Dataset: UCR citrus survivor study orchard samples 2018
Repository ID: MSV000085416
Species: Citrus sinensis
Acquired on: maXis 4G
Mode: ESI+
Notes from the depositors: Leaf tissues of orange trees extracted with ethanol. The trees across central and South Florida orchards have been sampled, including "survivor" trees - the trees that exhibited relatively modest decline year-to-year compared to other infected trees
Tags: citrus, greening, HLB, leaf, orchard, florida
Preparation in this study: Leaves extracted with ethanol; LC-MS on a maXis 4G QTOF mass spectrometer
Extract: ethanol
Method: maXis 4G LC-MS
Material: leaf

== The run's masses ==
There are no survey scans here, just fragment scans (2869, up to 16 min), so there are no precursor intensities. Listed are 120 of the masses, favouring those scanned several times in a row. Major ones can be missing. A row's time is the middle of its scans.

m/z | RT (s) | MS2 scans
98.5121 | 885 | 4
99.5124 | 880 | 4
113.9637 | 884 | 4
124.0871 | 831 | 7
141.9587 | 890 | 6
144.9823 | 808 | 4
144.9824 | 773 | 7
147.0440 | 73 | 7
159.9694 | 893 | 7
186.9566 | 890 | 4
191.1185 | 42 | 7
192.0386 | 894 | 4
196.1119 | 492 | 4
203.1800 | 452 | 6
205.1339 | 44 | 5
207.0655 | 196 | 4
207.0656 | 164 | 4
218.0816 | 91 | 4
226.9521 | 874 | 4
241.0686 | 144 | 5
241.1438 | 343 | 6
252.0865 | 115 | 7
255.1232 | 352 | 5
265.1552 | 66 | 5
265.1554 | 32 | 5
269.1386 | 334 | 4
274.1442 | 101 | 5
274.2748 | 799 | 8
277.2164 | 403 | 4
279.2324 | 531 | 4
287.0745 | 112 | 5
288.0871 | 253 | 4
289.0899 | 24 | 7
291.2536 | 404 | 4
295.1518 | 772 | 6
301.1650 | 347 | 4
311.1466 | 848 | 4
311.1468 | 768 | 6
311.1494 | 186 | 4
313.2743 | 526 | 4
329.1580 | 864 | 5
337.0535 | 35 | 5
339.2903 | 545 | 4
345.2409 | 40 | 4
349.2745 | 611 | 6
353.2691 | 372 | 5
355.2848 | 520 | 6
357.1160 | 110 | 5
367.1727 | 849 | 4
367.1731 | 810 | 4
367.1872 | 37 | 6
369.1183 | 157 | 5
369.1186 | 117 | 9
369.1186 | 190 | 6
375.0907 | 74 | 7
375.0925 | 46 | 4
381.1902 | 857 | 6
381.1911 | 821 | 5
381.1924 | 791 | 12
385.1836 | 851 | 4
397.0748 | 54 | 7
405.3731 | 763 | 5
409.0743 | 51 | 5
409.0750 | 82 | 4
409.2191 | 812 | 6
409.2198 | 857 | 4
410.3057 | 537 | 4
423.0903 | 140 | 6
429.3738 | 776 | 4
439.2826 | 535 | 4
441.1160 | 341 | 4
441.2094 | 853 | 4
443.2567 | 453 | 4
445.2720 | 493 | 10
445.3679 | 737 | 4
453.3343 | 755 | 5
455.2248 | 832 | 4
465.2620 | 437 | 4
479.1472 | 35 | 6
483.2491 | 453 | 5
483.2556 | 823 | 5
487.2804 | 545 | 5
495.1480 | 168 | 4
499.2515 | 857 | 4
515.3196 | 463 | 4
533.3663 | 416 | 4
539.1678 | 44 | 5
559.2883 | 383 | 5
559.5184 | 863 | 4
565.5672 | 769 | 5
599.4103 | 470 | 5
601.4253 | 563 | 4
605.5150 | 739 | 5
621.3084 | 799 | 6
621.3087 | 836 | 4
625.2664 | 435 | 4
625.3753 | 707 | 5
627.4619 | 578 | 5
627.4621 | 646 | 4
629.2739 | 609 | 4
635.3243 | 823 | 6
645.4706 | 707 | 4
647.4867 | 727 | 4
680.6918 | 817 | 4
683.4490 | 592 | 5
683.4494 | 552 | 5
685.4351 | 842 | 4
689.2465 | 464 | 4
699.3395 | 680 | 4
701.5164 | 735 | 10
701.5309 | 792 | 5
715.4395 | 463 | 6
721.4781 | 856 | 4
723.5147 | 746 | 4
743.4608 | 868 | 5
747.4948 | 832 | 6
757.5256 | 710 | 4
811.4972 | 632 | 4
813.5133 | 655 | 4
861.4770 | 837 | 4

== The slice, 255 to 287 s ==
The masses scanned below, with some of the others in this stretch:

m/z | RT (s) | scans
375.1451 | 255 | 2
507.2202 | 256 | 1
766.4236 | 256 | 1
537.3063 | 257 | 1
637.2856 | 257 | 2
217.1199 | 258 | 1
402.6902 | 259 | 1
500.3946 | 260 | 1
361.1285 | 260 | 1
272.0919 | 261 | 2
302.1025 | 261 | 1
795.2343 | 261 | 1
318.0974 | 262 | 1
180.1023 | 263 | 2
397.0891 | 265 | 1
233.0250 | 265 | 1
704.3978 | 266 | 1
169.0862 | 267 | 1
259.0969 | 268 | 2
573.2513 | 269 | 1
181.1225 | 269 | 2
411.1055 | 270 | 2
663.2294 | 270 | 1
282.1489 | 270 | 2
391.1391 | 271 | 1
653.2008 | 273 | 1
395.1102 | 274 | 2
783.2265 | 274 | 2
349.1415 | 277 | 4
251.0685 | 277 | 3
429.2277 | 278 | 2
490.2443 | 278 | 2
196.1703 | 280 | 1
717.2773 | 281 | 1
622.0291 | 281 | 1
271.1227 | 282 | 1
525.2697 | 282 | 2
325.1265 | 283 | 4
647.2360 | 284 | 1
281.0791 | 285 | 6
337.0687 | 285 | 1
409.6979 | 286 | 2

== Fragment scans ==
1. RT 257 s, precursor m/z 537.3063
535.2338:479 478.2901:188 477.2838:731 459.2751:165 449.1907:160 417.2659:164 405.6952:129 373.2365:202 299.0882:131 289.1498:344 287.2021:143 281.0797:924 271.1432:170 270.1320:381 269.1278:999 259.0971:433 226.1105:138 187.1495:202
Ion formula C29H45O9+; adduct and structure open. A better scan would help confirm this.

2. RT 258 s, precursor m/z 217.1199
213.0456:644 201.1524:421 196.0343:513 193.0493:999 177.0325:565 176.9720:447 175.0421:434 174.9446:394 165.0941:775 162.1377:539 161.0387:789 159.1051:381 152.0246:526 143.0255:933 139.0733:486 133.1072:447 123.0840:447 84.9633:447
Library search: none. No confident formula. Losses from the precursor: C6H6 to 139.0733.

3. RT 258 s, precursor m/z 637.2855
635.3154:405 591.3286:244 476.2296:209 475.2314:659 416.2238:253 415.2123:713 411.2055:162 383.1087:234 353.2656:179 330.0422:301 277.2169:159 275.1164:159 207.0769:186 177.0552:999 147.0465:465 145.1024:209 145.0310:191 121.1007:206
Ion formula C32H45O13+; adduct and structure open. A better scan would help confirm this.

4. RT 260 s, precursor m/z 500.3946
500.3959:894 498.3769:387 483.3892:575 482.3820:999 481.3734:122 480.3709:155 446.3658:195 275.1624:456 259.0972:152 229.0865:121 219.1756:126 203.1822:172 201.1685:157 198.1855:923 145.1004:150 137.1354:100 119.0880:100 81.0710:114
Tentative composition C28H54NO6+.

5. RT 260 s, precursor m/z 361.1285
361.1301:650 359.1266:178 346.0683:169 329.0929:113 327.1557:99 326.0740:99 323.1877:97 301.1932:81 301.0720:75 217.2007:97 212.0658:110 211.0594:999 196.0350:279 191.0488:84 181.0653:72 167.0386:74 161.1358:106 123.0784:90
Tentative composition C19H21O7+.
Peak assignments:
181.0653 C13H9O+
211.0594 C10H11O5+
301.0720 C16H13O6+

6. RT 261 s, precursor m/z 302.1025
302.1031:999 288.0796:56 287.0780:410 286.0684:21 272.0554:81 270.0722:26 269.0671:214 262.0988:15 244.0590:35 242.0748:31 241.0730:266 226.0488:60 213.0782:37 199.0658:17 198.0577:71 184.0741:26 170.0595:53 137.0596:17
Ion formula C16H16NO5+; adduct and structure open. A better scan would help confirm this.
Peak assignments:
137.0596 C8H9O2+
170.0595 C11H8NO+
241.0730 C14H11NO3+•
272.0554 C14H10NO5+
287.0780 C15H13NO5+•
302.1031 C16H16NO5+ (precursor)
Ranked candidates for C16H15NO5 [M+H]+:
Citpressine I, COc1cc(O)c2c(=O)c3ccc(O)c(OC)c3n(C)c2c1, p=9%
Citrusinine I, COc1cc(O)c2c(=O)c3cccc(O)c3n(C)c2c1OC, p=8%
1,5-dihydroxy-2,3-dimethoxy-10-methyl-9-acridone, COc1cc2c(c(O)c1OC)c(=O)c1cccc(O)c1n2C, p=4%
grandisine I, COc1cc(O)c2c(=O)c3ccc(OC)c(O)c3n(C)c2c1, p=4%
not listed, p=75%

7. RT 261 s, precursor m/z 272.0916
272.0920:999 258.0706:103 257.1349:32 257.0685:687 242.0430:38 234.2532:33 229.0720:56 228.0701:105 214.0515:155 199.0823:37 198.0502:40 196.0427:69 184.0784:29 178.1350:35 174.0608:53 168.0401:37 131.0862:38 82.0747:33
C15H14NO4+; most likely C15H13NO4 as [M+H]+. No structure assigned. A better scan would help confirm this.
Peak assignments:
131.0862 C10H11+
257.0685 C14H11NO4+•
272.0920 C15H14NO4+ (precursor)

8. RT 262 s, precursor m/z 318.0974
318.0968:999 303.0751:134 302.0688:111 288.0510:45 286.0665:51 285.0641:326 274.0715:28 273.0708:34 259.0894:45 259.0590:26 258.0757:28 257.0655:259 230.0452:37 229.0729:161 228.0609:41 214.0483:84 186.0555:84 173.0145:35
C16H16NO6+; most likely C16H15NO6 as [M+H]+. No structure assigned.
Peak assignments:
186.0555 C11H8NO2+
214.0483 C9H10O6+•
229.0729 C13H11NO3+•
230.0452 C12H8NO4+
258.0757 C14H12NO4+
274.0715 C14H12NO5+
285.0641 C15H11NO5+•
288.0510 C14H10NO6+
303.0751 C15H13NO6+•
318.0968 C16H16NO6+ (precursor)

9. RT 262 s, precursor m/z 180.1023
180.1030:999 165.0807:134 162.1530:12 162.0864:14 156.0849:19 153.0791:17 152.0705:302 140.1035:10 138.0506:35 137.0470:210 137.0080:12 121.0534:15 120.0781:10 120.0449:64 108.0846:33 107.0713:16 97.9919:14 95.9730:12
[M+H]+ of C10H13NO2; best candidate, uncertain: ethyl 4-(methylamino)benzoate, CCOC(=O)c1ccc(NC)cc1. A better scan would help confirm this.
Peak assignments:
120.0449 C7H6NO+
137.0470 C7H7NO2+•
152.0705 C8H10NO2+
180.1030 C10H14NO2+ (precursor)
Ranked candidates for C10H13NO2 [M+H]+:
ethyl 4-(methylamino)benzoate, CCOC(=O)c1ccc(NC)cc1, p=56%
not listed, p=44%

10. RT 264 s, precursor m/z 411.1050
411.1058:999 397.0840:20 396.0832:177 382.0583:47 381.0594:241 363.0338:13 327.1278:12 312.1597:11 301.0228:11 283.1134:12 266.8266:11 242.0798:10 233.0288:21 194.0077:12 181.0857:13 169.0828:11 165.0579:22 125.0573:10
C20H20NaO8+; most likely C20H20O8 as [M+Na]+. No structure assigned. Likely class: Flavonoids.
Peak assignments:
125.0573 C5H10NaO2+
181.0857 C10H13O3+
233.0288 C8H9O8+
381.0594 C18H14NaO8+
396.0832 C19H17NaO8+•
411.1058 C20H20NaO8+ (precursor)
Ranked candidates for C20H20O8 [M+Na]+:
Myricetin 3,7,3',4',5'-O-Methylether, COc1cc(O)c2c(=O)c(OC)c(-c3cc(OC)c(OC)c(OC)c3)oc2c1, p=7%
Artemetin, COc1ccc(-c2oc3cc(OC)c(OC)c(O)c3c(=O)c2OC)cc1OC, p=4%
not listed, p=89%

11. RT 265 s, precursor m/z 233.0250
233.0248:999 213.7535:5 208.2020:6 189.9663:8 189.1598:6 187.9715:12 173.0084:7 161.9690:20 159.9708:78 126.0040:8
Likely Diuron, CN(C)C(=O)Nc1ccc(Cl)c(Cl)c1 or a close isomer (C9H10Cl2N2O, [M+H]+).
Peak assignments:
159.9708 C6H4Cl2N+
233.0248 C9H11Cl2N2O+ (precursor)
Ranked candidates for C9H10Cl2N2O [M+H]+:
Diuron, CN(C)C(=O)Nc1ccc(Cl)c(Cl)c1, p=30%
not listed, p=70%

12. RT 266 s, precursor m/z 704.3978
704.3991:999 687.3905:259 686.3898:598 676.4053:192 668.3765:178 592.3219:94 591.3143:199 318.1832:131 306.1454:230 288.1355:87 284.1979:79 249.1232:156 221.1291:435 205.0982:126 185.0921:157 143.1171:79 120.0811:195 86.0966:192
C34H54N7O9+; most likely C34H53N7O9 as [M+H]+. No structure assigned. Likely class: Carboxylic acids and derivatives.
Peak assignments:
86.0966 C5H12N+
120.0811 C8H10N+
143.1171 C7H15N2O+
185.0921 C8H13N2O3+
205.0982 C11H13N2O2+
221.1291 C12H17N2O2+
249.1232 C13H17N2O3+
284.1979 C14H26N3O3+
591.3143 C28H43N6O8+
668.3765 C34H50N7O7+
676.4053 C33H54N7O8+
686.3898 C34H52N7O8+
704.3991 C34H54N7O9+ (precursor)

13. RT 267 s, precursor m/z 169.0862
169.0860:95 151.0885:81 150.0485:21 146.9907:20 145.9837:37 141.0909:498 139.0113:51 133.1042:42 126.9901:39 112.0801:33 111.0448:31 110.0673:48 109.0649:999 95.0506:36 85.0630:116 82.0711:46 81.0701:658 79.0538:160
Ion formula C9H13O3+; adduct and structure open.
Peak assignments:
79.0538 C6H7+
81.0701 C6H9+
109.0649 C7H9O+
141.0909 C8H13O2+
169.0860 C9H13O3+ (precursor)

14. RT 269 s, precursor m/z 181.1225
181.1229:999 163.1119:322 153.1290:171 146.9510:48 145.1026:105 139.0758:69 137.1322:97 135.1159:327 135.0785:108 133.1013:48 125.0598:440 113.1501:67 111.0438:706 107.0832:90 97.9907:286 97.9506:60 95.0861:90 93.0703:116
C11H17O2+; most likely C11H16O2 as [M+H]+. No structure assigned. A better scan would help confirm this.
Peak assignments:
93.0703 C7H9+
95.0861 C7H11+
111.0438 C6H7O2+
125.0598 C7H9O2+
133.1013 C10H13+
137.1322 C10H17+
139.0758 C8H11O2+
163.1119 C11H15O+
181.1229 C11H17O2+ (precursor)
Ranked candidates:
Dihydroactinidiolide, CC1(C)CCCC2(C)OC(=O)C=C12 as [M+H]+, p=23%
3-hexylidene-4-hydroxy-5-methyloxolan-2-one, CCCCCC=C1C(=O)OC(C)C1O as [M+H-H2O]+, p=16%
CC(C)C1CC(=O)C2=C1CCCO2 as [M+H]+, p=7%
not listed, p=54%

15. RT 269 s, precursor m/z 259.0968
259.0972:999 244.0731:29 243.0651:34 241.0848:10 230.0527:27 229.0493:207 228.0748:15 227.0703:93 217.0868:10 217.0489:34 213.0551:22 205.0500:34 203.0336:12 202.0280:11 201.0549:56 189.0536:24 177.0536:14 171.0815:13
C15H15O4+; most likely C15H14O4 as [M+H]+. No structure assigned.
Peak assignments:
171.0815 C12H11O+
201.0549 C12H9O3+
203.0336 C11H7O4+
205.0500 C11H9O4+
213.0551 C13H9O3+
217.0489 C12H9O4+
217.0868 C13H13O3+
227.0703 C14H11O3+
229.0493 C13H9O4+
243.0651 C14H11O4+
244.0731 C14H12O4+•
259.0972 C15H15O4+ (precursor)
Ranked candidates for C15H14O4 [M+H]+:
Xanthoxyletin, COc1c2c(cc3oc(=O)ccc13)OC(C)(C)C=C2, p=24%
5-Methoxyseselin, COc1cc2c(c3oc(=O)ccc13)C=CC(C)(C)O2, p=7%
not listed, p=69%

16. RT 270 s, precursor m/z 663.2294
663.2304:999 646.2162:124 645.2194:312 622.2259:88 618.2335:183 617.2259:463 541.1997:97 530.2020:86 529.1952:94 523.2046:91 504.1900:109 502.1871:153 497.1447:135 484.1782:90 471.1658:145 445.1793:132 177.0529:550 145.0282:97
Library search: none. Ranked ion formulas (unconfirmed): C33H35N4O11+ 0.11. Losses from the precursor: H2O to 645.2194.

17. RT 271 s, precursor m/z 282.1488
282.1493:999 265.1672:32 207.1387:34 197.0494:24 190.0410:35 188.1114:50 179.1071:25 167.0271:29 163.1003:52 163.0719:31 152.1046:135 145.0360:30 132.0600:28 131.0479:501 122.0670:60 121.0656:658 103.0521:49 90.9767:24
Ion formula C18H20NO2+; adduct and structure open. A better scan would help confirm this.
Peak assignments:
121.0656 C8H9O+
282.1493 C18H20NO2+ (precursor)

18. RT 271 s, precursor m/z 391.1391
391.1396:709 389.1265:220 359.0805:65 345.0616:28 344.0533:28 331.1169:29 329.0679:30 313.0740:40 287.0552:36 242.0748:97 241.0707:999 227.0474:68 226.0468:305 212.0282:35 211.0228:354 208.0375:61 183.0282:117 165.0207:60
C20H23O8+; most likely C20H22O8 as [M+H]+. No structure assigned. A better scan would help confirm this.
Peak assignments:
183.0282 C8H7O5+
226.0468 C10H10O6+•
241.0707 C11H13O6+
391.1396 C20H23O8+ (precursor)

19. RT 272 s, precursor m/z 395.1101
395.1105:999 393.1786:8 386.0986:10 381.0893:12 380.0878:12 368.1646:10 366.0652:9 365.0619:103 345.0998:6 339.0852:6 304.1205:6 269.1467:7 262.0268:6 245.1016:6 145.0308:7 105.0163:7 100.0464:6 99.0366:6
C20H20NaO7+; most likely C20H20O7 as [M+Na]+. No structure assigned.

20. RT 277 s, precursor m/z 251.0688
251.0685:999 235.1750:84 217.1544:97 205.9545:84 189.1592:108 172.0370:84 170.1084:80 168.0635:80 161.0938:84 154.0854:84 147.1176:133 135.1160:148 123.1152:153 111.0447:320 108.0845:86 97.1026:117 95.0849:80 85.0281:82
Tentative composition C14H12NaO3+. This ion alone may not settle the call.

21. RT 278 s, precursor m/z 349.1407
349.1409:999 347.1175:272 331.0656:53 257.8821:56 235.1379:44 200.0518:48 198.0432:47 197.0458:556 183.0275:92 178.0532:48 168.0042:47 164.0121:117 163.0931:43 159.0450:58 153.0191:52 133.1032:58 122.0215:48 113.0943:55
Ion formula C20H22NaO4+; adduct and structure open. This ion alone may not settle the call.

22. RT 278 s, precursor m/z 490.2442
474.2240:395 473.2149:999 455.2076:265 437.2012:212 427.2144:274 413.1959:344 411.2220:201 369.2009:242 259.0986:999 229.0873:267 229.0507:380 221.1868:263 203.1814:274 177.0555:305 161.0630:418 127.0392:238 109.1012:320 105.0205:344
Tentative composition C26H36NO8+.

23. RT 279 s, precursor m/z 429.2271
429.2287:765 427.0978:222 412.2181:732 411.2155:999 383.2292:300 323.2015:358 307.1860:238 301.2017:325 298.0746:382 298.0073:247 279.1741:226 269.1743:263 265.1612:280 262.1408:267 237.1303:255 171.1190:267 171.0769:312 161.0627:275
Tentative composition C25H33O6+. Much of the strong signal is not assigned to this ion.

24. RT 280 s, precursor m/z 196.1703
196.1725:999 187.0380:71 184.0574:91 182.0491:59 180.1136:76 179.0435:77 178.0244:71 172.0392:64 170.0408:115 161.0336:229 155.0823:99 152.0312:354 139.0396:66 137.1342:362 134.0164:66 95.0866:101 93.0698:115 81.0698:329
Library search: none. No confident formula. By mass alone: 93.0698 C7H9+, 81.0698 C6H9+.

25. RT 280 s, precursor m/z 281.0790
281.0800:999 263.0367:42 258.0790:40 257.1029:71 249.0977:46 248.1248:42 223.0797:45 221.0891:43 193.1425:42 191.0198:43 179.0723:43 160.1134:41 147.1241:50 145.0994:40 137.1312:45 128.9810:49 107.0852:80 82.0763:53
Tentative composition C15H14NaO4+. A better scan would help confirm this.

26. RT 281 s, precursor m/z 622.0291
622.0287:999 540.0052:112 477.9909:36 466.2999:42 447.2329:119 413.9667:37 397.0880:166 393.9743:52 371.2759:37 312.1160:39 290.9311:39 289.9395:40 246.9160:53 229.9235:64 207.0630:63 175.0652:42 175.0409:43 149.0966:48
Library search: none. No confident formula. By mass alone: 149.0966 C10H13O+.

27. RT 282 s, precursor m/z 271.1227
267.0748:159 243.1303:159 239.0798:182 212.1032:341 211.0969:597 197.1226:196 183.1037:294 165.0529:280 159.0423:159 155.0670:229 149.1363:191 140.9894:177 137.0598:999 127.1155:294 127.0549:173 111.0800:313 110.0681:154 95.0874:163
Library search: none. No confident formula. Losses from the precursor: C2H2O3 to 197.1226. By mass alone: 127.0549 C10H7+.

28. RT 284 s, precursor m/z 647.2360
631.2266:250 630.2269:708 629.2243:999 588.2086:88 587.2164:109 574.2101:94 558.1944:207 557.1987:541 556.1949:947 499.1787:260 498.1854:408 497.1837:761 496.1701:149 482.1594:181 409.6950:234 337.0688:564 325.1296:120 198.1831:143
Formula C30H35FN4O11 ([M+H]+), rings plus double bonds: 15. No structure assigned.
Peak assignments:
337.0688 C11H14FN2O9+
496.1701 C25H26N3O8+
498.1854 C22H30N2O11+•
499.1787 C28H24FN4O4+
557.1987 C27H31N3O10+•
558.1944 C26H30N4O10+•
574.2101 C29H33FNO10+
587.2164 C28H32FN4O9+
629.2243 C30H34FN4O10+

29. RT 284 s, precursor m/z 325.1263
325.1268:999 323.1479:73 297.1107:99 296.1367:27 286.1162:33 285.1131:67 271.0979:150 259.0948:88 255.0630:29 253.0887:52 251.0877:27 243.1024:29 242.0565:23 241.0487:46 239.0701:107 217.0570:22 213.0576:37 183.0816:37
Reads as metal adduct ion.

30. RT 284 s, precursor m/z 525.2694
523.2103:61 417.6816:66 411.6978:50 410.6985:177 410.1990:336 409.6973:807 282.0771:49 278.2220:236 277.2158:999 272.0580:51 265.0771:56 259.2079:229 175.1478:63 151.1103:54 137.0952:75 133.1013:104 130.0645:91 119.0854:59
Tentative composition C27H41O10+. A better scan would help confirm this.

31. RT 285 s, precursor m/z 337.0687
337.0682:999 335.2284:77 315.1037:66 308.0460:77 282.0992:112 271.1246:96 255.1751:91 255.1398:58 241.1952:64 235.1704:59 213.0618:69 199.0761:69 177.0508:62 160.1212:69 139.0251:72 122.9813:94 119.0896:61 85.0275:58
Tentative composition C17H14NaO6+.

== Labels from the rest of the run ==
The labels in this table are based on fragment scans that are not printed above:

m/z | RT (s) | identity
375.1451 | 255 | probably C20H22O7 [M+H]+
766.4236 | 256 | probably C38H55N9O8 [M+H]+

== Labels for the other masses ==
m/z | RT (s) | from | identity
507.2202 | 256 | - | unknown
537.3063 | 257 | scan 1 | probably C29H45O9+
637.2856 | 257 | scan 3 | probably C32H45O13+
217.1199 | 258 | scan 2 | unknown
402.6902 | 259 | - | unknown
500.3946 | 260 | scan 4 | tentatively C28H54NO6+
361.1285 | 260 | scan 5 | tentatively C19H21O7+
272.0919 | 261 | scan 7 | probably C15H13NO4 [M+H]+
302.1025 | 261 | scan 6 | probably C16H16NO5+
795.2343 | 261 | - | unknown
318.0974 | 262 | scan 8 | probably C16H15NO6 [M+H]+
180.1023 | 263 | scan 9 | tentatively ethyl 4-(methylamino)benzoate, C10H13NO2 [M+H]+
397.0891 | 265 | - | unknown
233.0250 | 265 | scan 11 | likely Diuron or an isomer, C9H10Cl2N2O [M+H]+
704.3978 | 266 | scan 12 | probably C34H53N7O9 [M+H]+
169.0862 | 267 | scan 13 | C9H13O3+
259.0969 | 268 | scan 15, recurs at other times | probably C15H14O4 [M+H]+ (perhaps background, or a peak's tail)
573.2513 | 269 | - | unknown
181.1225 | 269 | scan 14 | probably C11H16O2 [M+H]+
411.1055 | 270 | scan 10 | probably C20H20O8 [M+Na]+
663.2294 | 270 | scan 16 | unknown
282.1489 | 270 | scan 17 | probably C18H20NO2+
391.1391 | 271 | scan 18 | probably C20H22O8 [M+H]+
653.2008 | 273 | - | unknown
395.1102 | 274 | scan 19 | probably C20H20O7 [M+Na]+
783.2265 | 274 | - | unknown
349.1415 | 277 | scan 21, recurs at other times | probably C20H22NaO4+ (perhaps background, or a peak's tail)
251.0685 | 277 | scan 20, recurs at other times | tentatively C14H12NaO3+ (perhaps background, or a peak's tail)
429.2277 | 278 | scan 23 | tentatively C25H33O6+ (the spectrum may be mixed)
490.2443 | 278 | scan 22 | tentatively C26H36NO8+
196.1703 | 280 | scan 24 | unknown
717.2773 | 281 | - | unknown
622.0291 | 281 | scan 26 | unknown
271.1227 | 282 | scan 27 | unknown
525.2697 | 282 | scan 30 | tentatively C27H41O10+
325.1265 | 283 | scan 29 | probably a metal adduct ion
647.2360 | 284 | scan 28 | probably C30H35FN4O11 [M+H]+
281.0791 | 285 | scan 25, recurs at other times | tentatively C15H14NaO4+ (perhaps background, or a peak's tail)
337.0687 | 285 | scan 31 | tentatively C17H14NaO6+
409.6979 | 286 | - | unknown